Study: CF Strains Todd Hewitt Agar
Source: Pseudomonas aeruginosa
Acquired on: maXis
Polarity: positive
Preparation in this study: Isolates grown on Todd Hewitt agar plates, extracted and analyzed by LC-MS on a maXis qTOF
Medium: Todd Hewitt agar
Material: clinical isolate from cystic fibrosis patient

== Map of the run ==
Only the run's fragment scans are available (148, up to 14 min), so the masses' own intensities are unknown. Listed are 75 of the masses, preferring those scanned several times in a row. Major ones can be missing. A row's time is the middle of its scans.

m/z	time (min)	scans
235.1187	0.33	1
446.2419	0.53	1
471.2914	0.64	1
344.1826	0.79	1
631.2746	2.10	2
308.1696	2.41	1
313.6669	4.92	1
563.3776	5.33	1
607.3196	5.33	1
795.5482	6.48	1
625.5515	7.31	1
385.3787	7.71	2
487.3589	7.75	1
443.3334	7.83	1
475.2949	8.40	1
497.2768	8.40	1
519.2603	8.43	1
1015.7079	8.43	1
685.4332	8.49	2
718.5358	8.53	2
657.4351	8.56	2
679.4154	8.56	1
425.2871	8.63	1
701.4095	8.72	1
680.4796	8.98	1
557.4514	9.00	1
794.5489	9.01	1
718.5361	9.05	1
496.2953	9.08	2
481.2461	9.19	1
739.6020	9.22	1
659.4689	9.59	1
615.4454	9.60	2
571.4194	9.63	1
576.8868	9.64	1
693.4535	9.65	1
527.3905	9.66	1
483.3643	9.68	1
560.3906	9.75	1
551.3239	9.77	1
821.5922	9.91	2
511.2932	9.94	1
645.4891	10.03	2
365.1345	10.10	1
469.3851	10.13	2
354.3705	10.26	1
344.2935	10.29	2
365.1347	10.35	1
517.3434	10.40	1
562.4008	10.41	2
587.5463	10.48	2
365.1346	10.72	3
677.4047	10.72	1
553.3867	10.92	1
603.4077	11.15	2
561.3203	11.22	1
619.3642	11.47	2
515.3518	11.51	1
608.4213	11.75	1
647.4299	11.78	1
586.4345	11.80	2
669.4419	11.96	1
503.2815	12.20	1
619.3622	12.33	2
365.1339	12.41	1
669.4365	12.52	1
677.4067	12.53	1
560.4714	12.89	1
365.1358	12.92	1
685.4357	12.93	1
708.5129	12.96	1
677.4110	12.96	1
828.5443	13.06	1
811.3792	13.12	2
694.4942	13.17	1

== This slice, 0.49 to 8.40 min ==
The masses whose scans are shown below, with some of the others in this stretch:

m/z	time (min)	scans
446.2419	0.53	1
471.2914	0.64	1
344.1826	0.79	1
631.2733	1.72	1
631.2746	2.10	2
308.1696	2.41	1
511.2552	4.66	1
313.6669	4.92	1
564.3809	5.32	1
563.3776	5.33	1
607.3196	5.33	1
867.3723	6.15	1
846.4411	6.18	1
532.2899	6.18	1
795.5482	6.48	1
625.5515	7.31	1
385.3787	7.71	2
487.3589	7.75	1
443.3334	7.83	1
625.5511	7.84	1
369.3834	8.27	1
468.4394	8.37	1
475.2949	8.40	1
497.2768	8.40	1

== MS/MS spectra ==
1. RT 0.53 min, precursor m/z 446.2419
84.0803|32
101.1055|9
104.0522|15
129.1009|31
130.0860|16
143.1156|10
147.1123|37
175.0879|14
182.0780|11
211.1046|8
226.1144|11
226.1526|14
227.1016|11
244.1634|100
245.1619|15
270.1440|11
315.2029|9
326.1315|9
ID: Ion C19H36N5O5S+, likely [M+H]+ of C19H35N5O5S; structure open. Likely class: Polypeptides. This scan alone may not settle the call.
Structure candidates for C19H35N5O5S [M+H]+, most likely first: CSCCC(N)C(=O)NC(C)C(=O)N1CCCC1C(=O)NC(CCCCN)C(=O)O (in silico): 0.17 | not listed: 0.83

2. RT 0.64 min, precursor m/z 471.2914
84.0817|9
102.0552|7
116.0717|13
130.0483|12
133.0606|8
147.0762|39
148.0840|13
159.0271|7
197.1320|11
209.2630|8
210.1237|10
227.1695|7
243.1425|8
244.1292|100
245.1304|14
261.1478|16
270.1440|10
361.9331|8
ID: Tentative composition C21H39N6O6+. This scan alone may not settle the call.
Structure candidates for C21H38N6O6 [M+H]+, most likely first: CC(C)C(NC(=O)C(N)CCCCN)C(=O)N1CCCC1C(=O)NC(CCC(N)=O)C(=O)O (in silico): 0.11 | not listed: 0.89

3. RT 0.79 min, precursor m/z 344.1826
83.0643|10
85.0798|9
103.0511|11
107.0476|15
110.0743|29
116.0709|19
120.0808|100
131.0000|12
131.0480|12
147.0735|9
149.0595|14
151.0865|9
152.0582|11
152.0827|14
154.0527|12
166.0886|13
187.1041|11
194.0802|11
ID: Fragment formulas: 149.0595 C9H9O2+, 131.0480 C9H7O+, 120.0808 C8H10N+, 116.0709 C5H10NO2+. Tentative composition C18H27NNaO4+.

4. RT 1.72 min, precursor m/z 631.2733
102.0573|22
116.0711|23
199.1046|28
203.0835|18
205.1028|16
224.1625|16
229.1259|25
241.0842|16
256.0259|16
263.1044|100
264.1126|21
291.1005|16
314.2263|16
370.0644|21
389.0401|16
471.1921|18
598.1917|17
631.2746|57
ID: Low-mass fragments fit 116.0711 C5H10NO2+. No formula scored well. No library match.

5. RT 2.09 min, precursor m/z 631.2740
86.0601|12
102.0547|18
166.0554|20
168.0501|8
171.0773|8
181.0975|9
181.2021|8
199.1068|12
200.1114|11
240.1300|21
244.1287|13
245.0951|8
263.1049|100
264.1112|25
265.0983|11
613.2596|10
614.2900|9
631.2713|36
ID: Low-mass fragments fit 102.0547 C4H8NO2+, 86.0601 C4H8NO+. No formula scored well. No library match.

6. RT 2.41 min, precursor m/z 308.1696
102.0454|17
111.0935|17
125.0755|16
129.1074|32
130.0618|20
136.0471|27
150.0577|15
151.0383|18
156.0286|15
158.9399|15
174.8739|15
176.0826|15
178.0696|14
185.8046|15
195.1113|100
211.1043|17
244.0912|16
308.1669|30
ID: No formula scored well. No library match.

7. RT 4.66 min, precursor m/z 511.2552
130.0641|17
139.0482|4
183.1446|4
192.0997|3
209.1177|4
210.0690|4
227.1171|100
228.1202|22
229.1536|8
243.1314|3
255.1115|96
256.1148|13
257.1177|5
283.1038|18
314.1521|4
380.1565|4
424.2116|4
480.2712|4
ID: Fragment formulas: 255.1115 C15H15N2O2+, 227.1171 C14H15N2O+. Tentative composition C27H35N4O6+.

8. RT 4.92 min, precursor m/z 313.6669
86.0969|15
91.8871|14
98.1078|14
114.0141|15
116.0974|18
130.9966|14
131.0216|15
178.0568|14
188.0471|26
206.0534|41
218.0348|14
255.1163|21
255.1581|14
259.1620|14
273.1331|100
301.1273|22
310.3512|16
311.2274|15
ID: Low-mass fragments fit 86.0969 C5H12N+. No formula scored well. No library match.

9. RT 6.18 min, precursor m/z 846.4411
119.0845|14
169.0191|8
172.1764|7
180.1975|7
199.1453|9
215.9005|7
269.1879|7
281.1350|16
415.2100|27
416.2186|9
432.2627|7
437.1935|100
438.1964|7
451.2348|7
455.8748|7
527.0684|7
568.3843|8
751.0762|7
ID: Tentative composition C48H64NO12+. Another ion of the same compound would help confirm this.

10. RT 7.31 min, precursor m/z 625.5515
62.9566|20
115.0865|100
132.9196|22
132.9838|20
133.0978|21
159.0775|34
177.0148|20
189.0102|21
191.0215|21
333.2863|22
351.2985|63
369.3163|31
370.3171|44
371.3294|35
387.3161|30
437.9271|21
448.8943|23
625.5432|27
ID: Fragments: 351.2985 C21H39N2O2+, 133.0978 C5H13N2O2+, 115.0865 C5H11N2O+. Tentative composition C37H73N2O5+.

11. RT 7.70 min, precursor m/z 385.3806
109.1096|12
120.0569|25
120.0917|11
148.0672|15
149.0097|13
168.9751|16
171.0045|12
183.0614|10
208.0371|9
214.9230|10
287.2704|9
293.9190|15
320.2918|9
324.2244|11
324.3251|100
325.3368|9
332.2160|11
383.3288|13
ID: Tentative composition C23H49N2O2+. This scan alone may not settle the call.

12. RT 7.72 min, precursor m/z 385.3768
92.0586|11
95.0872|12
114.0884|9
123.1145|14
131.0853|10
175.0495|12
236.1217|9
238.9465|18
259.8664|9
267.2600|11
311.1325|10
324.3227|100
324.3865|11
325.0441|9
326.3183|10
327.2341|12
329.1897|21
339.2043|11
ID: Tentative composition C23H49N2O2+. This scan alone may not settle the call.

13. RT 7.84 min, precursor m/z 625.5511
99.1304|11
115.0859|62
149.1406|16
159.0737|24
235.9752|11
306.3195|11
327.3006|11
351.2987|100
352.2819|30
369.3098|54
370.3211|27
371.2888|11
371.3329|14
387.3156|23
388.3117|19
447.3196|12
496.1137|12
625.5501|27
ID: Fragment formulas: 371.2888 C20H39N2O4+, 369.3098 C21H41N2O3+, 352.2819 C21H38NO3+, 351.2987 C21H39N2O2+, 327.3006 C19H39N2O2+, 115.0859 C5H11N2O+. Ion C37H73N2O5+, likely [M+H]+ of C37H72N2O5; structure open. Likely class: Carboxylic acids and derivatives.
Structure candidates for C37H72N2O5 [M+H]+, most likely first: CCCCCCCCCCCCCCCC(=O)OC(CCCCCCCC)CCCCCCC(=O)NC(CCCN)C(=O)O: 0.21 | CCCCCCCCCCCCCCCC(=O)OC(CCCCCCCCCCCCC)CC(=O)NC(CCCN)C(=O)O: 0.20 | CCCCCCCCCCCCCCCC(=O)OC(CCCCCCCCCCCCCC)C(=O)NC(CCCN)C(=O)O: 0.04 | not listed: 0.55

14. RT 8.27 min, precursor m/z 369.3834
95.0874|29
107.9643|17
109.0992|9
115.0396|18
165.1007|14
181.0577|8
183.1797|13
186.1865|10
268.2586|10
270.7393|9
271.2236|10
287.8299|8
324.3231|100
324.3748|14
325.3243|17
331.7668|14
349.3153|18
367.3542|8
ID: Neutral losses: C2H7N to 324.3231. Ion C23H49N2O+, likely [M+H]+ of C23H48N2O; structure open.

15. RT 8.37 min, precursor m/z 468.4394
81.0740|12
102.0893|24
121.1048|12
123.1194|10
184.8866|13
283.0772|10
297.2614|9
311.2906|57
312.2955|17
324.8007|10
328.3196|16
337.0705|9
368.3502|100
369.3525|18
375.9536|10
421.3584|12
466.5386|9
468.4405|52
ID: Assigned ions: 368.3502 C23H46NO2+, 328.3196 C20H42NO2+. Tentative composition C29H58NO3+.

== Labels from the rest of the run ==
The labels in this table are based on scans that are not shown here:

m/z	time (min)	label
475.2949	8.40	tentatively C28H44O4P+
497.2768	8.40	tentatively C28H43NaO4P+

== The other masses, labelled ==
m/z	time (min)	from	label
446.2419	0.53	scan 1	probably C19H35N5O5S [M+H]+
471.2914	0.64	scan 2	tentatively C21H39N6O6+
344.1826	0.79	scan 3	tentatively C18H27NNaO4+
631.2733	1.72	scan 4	unknown
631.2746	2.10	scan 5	unknown
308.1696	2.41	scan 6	unknown
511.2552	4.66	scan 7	tentatively C27H35N4O6+
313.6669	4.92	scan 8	unknown
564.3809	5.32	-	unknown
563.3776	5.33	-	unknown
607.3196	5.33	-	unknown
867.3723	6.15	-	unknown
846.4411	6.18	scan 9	tentatively C48H64NO12+
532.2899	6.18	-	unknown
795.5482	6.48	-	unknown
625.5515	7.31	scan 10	tentatively C37H73N2O5+
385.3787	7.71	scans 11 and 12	tentatively C23H49N2O2+
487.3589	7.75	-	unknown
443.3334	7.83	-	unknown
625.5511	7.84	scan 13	probably C37H72N2O5 [M+H]+
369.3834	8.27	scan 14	probably C23H48N2O [M+H]+
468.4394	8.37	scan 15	tentatively C29H58NO3+